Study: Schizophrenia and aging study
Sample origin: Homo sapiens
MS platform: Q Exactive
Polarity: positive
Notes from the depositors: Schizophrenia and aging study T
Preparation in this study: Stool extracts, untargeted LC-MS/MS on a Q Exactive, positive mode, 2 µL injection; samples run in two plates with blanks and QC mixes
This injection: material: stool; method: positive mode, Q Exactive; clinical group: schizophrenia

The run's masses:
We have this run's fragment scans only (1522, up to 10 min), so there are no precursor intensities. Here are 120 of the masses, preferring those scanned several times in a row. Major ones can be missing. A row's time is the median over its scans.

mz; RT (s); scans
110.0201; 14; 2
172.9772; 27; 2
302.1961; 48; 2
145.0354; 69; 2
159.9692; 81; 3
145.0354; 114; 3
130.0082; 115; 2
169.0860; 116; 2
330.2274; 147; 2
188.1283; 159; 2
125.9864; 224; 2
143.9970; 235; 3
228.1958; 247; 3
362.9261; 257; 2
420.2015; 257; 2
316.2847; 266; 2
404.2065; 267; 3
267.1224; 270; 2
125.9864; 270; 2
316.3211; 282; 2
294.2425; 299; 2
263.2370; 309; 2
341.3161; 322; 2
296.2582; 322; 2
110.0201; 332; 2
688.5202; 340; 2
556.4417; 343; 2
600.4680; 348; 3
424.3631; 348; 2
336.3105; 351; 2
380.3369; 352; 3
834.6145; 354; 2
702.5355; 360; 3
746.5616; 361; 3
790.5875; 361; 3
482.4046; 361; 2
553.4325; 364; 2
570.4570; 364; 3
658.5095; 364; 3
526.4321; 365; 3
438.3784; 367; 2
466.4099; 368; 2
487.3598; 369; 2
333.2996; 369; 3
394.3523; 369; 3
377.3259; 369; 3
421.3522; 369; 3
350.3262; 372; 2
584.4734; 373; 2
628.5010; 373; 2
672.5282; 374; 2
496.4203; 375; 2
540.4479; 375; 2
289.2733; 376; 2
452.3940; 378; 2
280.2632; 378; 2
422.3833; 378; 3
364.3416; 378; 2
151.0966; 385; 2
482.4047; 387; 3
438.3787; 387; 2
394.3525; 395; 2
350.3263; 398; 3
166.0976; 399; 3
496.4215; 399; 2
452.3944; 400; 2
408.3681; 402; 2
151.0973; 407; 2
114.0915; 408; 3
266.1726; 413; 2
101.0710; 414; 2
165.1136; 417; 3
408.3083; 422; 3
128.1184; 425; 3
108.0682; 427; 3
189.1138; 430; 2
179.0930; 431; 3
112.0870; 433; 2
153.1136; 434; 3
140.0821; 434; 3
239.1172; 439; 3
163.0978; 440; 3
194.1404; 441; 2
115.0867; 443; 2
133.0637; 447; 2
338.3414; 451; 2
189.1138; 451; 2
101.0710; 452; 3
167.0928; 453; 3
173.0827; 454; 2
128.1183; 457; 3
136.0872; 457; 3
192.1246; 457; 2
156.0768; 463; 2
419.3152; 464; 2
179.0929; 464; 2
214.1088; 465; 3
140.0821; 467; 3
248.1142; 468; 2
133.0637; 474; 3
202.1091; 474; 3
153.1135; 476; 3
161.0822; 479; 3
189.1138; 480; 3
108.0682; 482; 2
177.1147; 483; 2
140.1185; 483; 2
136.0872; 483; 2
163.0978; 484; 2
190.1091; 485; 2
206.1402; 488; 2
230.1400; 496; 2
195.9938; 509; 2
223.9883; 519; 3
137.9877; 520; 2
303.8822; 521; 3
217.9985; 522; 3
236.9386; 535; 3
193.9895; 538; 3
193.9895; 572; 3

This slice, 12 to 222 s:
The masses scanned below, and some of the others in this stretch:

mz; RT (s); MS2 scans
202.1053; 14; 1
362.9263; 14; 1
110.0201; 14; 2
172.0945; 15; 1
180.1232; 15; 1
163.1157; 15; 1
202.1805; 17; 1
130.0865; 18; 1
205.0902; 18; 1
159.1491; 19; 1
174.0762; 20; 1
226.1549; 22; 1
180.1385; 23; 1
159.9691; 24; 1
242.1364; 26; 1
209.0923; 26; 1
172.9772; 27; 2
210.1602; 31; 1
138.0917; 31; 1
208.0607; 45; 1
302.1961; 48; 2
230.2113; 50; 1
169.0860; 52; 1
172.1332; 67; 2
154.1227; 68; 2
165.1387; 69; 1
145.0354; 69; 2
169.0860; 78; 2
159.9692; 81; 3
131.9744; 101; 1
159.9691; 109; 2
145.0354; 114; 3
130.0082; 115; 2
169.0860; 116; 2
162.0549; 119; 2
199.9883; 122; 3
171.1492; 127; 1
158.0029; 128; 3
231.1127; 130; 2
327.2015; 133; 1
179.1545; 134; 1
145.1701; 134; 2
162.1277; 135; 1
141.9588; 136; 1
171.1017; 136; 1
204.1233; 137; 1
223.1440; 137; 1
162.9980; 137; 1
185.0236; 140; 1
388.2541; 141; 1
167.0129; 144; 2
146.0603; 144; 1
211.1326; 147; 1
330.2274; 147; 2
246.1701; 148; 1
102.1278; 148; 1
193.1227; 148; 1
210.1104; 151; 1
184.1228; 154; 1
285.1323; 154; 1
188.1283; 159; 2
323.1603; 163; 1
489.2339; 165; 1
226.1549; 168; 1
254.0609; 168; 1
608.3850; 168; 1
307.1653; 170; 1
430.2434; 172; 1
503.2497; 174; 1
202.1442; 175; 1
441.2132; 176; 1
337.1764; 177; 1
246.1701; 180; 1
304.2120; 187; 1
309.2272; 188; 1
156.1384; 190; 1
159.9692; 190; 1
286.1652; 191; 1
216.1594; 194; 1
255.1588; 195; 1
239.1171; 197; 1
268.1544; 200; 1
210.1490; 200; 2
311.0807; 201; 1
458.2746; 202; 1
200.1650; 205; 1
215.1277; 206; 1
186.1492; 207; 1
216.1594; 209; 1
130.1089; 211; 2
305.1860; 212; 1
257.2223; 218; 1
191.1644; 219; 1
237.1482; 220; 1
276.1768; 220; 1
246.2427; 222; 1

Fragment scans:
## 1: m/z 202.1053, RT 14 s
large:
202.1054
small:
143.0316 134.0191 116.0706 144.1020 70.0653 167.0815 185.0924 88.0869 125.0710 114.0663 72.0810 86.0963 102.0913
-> Ion formula C7H17NNaO4+; adduct and structure open. Another ion of the same compound would help confirm this.

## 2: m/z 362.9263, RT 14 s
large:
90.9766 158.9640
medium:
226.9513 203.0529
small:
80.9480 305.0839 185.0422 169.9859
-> Reads as salt cluster ion.

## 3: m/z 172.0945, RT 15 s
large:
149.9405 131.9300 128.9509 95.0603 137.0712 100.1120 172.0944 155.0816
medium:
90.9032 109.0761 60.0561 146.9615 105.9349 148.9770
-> Ion formula probably C6H15NNaO3+. Another ion of the same compound would help confirm this. Some main peaks are unassigned, so the spectrum may be mixed.

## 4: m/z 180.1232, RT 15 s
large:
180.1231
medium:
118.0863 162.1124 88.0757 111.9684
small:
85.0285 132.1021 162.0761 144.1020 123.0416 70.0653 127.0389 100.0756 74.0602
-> C7H18NO4+; most likely C7H17NO4 as [M+H]+. No structure assigned.
Annotated peaks:
- 180.1231 precursor
- 162.1124 C7H16NO3+ (H2O lost)
- 144.1020 C7H14NO2+ (2 H2O lost)
- 132.1021 C6H14NO2+ (CH4O2 lost)
- 118.0863 C5H12NO2+ (C2H6O2 lost)
- 100.0756 C5H10NO+
- 88.0757 C4H10NO+ (C3H8O3 lost)
- 85.0285 C4H5O2+
- 74.0602 C3H8NO+
- 70.0653 C4H8N+

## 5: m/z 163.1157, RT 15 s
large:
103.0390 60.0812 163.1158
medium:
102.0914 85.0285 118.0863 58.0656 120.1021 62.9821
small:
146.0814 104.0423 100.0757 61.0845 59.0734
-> Ion formula C7H16NO3+; adduct and structure open. The selected precursor is its M+1 isotope peak.

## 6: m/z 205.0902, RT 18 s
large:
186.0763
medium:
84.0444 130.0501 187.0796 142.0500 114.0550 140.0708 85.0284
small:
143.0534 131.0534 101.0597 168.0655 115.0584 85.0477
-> C8H14NO5+; most likely C8H13NO5 as [M+H]+. No structure assigned. The selected precursor is its M+1 isotope peak.

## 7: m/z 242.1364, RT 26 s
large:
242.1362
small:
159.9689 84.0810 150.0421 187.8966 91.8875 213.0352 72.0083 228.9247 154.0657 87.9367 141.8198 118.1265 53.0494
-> Ion formula C10H21NNaO4+; adduct and structure open. Another ion of the same compound would help confirm this.

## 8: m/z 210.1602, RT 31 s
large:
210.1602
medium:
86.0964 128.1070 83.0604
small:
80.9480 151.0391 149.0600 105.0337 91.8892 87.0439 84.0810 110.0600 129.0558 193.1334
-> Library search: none. Ranked ion formulas (unconfirmed): C11H20N3O+ 0.78. Top candidate: [M+H]+ of C11H19N3O. Under C11H20N3O+: peaks explained: 193.1334 C11H17N2O+, 128.1070 C7H14NO+, 110.0600 C6H8NO+, 105.0337 C7H5O+, 86.0964 C5H12N+, 84.0810 C5H10N+, 83.0604 C4H7N2+. Mass differences fit NH3 to 193.1334.

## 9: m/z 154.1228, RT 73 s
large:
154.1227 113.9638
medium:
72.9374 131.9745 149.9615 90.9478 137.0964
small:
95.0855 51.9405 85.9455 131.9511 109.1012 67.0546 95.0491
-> Ion formula probably C9H16NO+. A better scan would help confirm this. Some main peaks are unassigned, so the spectrum may be mixed.

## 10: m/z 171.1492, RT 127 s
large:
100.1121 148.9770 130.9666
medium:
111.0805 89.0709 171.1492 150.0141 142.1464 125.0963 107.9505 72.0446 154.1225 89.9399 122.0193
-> C9H19N2O+; most likely C9H18N2O as [M+H]+. No structure assigned.
Annotated peaks:
- 171.1492 precursor
- 154.1225 C9H16NO+ (NH3 lost)
- 125.0963 C8H13O+ (CH6N2 lost)
- 111.0805 C7H11O+ (C2H8N2 lost)
- 100.1121 C6H14N+ (C3H5NO lost)
- 89.0709 C3H9N2O+ (C6H10 lost)
- 72.0446 C3H6NO+ (C6H13N lost)

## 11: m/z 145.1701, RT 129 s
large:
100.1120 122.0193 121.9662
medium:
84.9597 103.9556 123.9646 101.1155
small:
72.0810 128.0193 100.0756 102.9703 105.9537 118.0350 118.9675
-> C8H21N2+; most likely C8H20N2 as [M+H]+. No structure assigned. Some main peaks are unassigned, so the spectrum may be mixed.

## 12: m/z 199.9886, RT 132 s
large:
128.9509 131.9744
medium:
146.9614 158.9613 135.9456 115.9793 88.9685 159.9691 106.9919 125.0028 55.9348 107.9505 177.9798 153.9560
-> Reads as inorganic or metal-containing ion.

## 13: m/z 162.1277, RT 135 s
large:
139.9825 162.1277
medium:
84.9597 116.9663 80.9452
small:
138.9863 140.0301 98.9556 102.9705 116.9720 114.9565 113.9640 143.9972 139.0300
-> Reads as inorganic or metal-containing ion.

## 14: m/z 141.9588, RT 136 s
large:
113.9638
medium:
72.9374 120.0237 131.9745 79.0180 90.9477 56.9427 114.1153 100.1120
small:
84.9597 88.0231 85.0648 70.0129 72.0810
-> Reads as inorganic or metal-containing ion.

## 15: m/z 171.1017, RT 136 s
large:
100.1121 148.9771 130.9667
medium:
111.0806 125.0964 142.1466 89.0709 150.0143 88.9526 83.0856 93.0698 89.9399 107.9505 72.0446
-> Ion formula C9H15O3+; adduct and structure open. A better scan would help confirm this. Some main peaks are unassigned, so the spectrum may be mixed.

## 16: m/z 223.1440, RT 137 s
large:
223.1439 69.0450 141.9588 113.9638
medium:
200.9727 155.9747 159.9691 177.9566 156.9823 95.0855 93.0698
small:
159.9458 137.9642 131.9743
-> Ion formula C12H19N2O2+; adduct and structure open. A better scan would help confirm this. Some main peaks are unassigned, so the spectrum may be mixed.

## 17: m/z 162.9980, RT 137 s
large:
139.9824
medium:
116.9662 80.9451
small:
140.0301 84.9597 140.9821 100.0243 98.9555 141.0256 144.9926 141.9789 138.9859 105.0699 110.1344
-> Reads as inorganic or metal-containing ion.

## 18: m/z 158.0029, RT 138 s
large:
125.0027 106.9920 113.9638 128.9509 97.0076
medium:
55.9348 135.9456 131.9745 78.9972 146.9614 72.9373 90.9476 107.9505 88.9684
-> Likely iron adduct ion: FeC5H10O2+. A better scan would help confirm this.

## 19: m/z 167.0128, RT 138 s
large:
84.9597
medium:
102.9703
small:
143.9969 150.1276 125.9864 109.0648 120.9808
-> Reads as inorganic or metal-containing ion.

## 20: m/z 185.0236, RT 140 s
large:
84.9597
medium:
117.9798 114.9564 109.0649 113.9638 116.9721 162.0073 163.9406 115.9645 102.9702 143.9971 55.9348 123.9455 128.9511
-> Reads as inorganic or metal-containing ion.

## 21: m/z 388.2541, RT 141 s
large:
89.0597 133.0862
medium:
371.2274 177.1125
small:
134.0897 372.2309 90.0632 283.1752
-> [M+NH4]+ of C16H34O9, probably Octaethylene glycol, OCCOCCOCCOCCOCCOCCOCCOCCO. Class: Organooxygen compounds.
Chance of each structure for C16H34O9 [M+NH4]+:
- Octaethylene glycol, OCCOCCOCCOCCOCCOCCOCCOCCO, p=0.90
- something else, p=0.10
Annotated peaks:
- 371.2274 C16H35O9+ (NH3 lost)
- 177.1125 C8H17O4+
- 133.0862 C6H13O3+
- 89.0597 C4H9O2+

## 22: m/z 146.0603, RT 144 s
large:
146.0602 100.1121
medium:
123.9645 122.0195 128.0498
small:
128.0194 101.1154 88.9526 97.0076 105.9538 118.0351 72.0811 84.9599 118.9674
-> Ion formula C9H8NO+; adduct and structure open. A better scan would help confirm this.

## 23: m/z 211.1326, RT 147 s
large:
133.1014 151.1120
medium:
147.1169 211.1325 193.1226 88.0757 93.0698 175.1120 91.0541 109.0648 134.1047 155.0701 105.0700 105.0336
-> Tentatively Jasmonic acid, CCC=CCC1C(=O)CCC1CC(=O)O (C12H18O3, [M+H]+).
Chance of each structure for C12H18O3 [M+H]+:
- Jasmonic acid, CCC=CCC1C(=O)CCC1CC(=O)O, p=0.63
- something else, p=0.37
Annotated peaks:
- 211.1325 precursor
- 193.1226 C12H17O2+ (H2O lost)
- 175.1120 C12H15O+ (2 H2O lost)
- 155.0701 C8H11O3+ (C4H8 lost)
- 151.1120 C10H15O+ (C2H4O2 lost)
- 147.1169 C11H15+ (CH2O2 + H2O lost)
- 133.1014 C10H13+ (C2H6O3 lost)
- 109.0648 C7H9O+
- 105.0700 C8H9+
- 105.0336 C7H5O+
- 93.0698 C7H9+
- 91.0541 C7H7+

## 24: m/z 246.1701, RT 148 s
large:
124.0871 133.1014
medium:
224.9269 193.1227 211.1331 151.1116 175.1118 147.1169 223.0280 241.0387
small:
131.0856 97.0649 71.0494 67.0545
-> C12H24NO4+; most likely C12H20O4 as [M+NH4]+. No structure assigned.

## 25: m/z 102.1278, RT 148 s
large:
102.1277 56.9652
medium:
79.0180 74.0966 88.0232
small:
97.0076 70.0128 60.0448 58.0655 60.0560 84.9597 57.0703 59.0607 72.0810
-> C6H16N+; most likely C6H15N as [M+H]+. No structure assigned.

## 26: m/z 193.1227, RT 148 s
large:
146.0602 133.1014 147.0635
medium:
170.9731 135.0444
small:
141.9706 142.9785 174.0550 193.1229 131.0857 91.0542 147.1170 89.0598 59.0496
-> Ion formula probably C12H17O2+. Some main peaks are unassigned, so the spectrum may be mixed.

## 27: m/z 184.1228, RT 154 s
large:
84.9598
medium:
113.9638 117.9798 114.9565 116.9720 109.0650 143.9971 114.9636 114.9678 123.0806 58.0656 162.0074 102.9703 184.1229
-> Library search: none. No confident formula. Low-mass fragments fit 123.0806 C8H11O+, 109.0650 C7H9O+.

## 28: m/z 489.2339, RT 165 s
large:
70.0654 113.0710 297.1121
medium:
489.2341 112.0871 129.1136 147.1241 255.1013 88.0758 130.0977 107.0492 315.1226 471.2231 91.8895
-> C24H33N4O7+; most likely C24H32N4O7 as [M+H]+. No structure assigned.
Annotated peaks:
- 489.2341 precursor
- 471.2231 C24H31N4O6+ (H2O lost)
- 315.1226 C18H19O5+
- 297.1121 C18H17O4+
- 255.1013 C16H15O3+
- 147.1241 C5H15N4O+
- 130.0977 C5H12N3O+
- 129.1136 C5H13N4+
- 113.0710 C5H9N2O+
- 112.0871 C5H10N3+
- 107.0492 C7H7O+
- 88.0758 C4H10NO+
- 70.0654 C4H8N+

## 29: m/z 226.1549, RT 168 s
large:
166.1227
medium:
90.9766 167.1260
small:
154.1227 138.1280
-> Ion formula probably C11H20N3O2+.
Chance of each structure for C11H19N3O2 [M+H]+:
- CC(NC1CC(C)(C)C=CC1=O)C(=O)NN, p=0.12
- something else, p=0.88
Annotated peaks:
- 166.1227 C10H16NO+ (CH4N2O lost)
- 154.1227 C9H16NO+ (C2H4N2O lost)
- 138.1280 C9H16N+ (C2H4N2O2 lost)

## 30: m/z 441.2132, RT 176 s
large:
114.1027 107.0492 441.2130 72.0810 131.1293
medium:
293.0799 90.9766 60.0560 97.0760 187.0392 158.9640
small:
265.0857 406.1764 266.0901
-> Ion formula probably C23H29N4O5+.
Annotated peaks:
- 441.2130 precursor
- 406.1764 C23H24N3O4+ (H2O + NH3 lost)
- 293.0799 C16H11N3O3+•
- 265.0857 C17H13O3+
- 187.0392 C11H7O3+
- 131.1293 C5H15N4+
- 114.1027 C5H12N3+
- 107.0492 C7H7O+
- 97.0760 C5H9N2+
- 72.0810 C4H10N+

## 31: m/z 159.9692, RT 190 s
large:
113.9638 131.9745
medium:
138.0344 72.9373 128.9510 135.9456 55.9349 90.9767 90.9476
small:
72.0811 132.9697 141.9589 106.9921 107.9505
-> Reads as inorganic or metal-containing ion.

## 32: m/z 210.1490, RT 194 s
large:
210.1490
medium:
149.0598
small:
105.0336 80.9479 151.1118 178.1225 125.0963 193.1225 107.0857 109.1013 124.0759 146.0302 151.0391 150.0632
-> Ion formula probably C12H20NO2+.
Chance of each structure for C12H16O2 [M+NH4]+:
- Thymol acetate, CC(=O)Oc1cc(C)ccc1C(C)C, p=0.07
- Carvacryl acetate, CC(=O)Oc1cc(C(C)C)ccc1C, p=0.04
- something else, p=0.89
Annotated peaks:
- 210.1490 precursor
- 193.1225 C12H17O2+ (NH3 lost)
- 178.1225 C11H16NO+ (CH4O lost)
- 151.1118 C10H15O+ (C2H5NO lost)
- 125.0963 C8H13O+ (C4H7NO lost)
- 124.0759 C7H10NO+ (C5H10O lost)
- 109.1013 C8H13+
- 107.0857 C8H11+
- 105.0336 C7H5O+

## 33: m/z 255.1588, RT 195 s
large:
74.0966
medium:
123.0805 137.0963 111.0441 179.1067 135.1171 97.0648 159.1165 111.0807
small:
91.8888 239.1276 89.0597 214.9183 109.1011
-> C14H23O4+; most likely C14H22O4 as [M+H]+. No structure assigned.
Annotated peaks:
- 239.1276 C13H19O4+ (CH4 lost)
- 179.1067 C11H15O2+ (C3H8O2 lost)
- 159.1165 C12H15+
- 137.0963 C9H13O+
- 135.1171 C10H15+
- 123.0805 C8H11O+
- 111.0807 C7H11O+
- 111.0441 C6H7O2+
- 109.1011 C8H13+
- 97.0648 C6H9O+

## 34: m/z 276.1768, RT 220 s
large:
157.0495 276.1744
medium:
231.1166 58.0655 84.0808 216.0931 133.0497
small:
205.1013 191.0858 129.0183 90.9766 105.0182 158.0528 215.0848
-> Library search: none. No confident formula. Low-mass fragments fit 84.0808 C5H10N+, 58.0655 C3H8N+. Often a marker: 84.0808 (lysine or pipecolate immonium); isomers are possible.

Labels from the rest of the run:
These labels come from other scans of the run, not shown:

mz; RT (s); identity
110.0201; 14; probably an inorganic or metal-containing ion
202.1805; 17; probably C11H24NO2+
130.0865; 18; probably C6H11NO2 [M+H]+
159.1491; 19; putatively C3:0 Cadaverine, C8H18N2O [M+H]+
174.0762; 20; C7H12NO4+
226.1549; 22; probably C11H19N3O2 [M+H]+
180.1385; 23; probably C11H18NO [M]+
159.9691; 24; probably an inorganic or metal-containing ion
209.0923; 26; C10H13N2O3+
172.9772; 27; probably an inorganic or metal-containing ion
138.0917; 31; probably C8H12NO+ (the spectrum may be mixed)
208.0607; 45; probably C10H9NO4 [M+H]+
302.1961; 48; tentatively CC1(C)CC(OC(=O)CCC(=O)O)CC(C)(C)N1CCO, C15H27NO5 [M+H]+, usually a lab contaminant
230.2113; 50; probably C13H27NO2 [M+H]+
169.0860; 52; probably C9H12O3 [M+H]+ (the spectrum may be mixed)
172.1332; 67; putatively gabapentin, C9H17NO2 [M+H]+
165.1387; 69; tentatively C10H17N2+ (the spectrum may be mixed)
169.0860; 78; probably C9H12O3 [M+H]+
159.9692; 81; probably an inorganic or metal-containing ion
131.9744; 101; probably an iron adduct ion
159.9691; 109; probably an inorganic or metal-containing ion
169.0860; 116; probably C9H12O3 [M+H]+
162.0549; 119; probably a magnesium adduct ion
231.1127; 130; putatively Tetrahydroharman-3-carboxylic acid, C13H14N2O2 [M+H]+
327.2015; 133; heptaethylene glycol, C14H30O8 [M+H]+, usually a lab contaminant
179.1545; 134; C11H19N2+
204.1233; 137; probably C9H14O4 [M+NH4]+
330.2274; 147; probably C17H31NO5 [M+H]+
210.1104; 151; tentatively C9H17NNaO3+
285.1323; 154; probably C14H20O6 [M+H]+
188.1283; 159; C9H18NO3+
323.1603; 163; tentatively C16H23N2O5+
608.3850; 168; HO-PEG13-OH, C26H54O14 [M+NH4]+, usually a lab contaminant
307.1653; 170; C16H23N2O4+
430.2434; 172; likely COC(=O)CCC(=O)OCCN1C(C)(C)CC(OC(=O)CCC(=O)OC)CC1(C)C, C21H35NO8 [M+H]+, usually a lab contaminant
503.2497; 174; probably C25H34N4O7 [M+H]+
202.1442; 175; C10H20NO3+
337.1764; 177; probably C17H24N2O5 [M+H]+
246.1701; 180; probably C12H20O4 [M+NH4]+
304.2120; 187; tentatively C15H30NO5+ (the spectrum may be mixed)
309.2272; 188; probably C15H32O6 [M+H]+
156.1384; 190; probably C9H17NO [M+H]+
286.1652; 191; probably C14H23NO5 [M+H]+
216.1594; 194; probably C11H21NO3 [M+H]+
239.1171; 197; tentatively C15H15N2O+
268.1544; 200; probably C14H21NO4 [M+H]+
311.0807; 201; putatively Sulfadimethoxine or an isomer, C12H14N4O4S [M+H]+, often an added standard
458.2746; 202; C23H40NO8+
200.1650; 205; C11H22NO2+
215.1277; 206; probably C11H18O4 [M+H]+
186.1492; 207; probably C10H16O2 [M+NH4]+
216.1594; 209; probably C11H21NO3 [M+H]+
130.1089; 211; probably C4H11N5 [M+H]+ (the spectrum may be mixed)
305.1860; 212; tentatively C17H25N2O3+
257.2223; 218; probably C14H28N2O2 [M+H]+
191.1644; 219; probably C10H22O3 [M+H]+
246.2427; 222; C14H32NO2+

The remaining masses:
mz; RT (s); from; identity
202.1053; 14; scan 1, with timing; probably [M+Na]+ of the molecule that gives 180.1232 (C7H17NO4)
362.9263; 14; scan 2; probably a salt cluster ion
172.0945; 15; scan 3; tentatively C6H15NNaO3+ (the spectrum may be mixed)
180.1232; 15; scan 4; probably C7H17NO4 [M+H]+
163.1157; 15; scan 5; perhaps an isotope peak of C7H16NO3+
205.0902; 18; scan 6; perhaps an isotope peak of C8H14NO5+
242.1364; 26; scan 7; probably C10H21NNaO4+
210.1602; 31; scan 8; unknown
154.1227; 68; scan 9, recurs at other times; tentatively C9H16NO+ (the spectrum may be mixed) (perhaps background, or a peak's tail)
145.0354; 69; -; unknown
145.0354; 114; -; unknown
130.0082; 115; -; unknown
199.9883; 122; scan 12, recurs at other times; probably an inorganic or metal-containing ion (perhaps background, or a peak's tail)
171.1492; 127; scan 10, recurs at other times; probably C9H18N2O [M+H]+ (perhaps background, or a peak's tail)
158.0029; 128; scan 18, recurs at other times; probably an iron adduct ion (perhaps background, or a peak's tail)
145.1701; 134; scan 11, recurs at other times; probably C8H20N2 [M+H]+ (the spectrum may be mixed) (perhaps background, or a peak's tail)
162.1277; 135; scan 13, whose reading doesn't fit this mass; unknown
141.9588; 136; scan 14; probably an inorganic or metal-containing ion
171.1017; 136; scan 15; probably C9H15O3+ (the spectrum may be mixed)
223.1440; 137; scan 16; probably C12H19N2O2+ (the spectrum may be mixed)
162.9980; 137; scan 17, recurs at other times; probably an inorganic or metal-containing ion (perhaps background, or a peak's tail)
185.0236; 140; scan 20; probably an inorganic or metal-containing ion
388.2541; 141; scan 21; likely Octaethylene glycol, C16H34O9 [M+NH4]+, usually a lab contaminant
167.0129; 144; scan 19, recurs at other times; probably an inorganic or metal-containing ion (perhaps background, or a peak's tail)
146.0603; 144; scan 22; probably C9H8NO+
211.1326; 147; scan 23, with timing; tentatively Jasmonic acid, C12H18O3 [M+H]+, though it may just be [M+H-H2O]+ of the molecule that gives 246.1701 (C12H20O4)
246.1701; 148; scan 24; probably C12H20O4 [M+NH4]+
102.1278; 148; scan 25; probably C6H15N [M+H]+
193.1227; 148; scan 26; tentatively C12H17O2+ (the spectrum may be mixed)
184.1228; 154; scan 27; unknown
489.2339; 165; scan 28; probably C24H32N4O7 [M+H]+
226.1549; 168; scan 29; tentatively C11H20N3O2+
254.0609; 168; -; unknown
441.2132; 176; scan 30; tentatively C23H29N4O5+
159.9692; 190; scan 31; probably an inorganic or metal-containing ion
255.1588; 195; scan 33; probably C14H22O4 [M+H]+
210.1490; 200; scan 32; tentatively C12H20NO2+
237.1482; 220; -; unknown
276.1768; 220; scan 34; unknown

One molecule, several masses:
- At 15 s, 2 masses probably come from one molecule, C7H17NO4: 180.1232 [M+H]+ and 202.1053 [M+Na]+.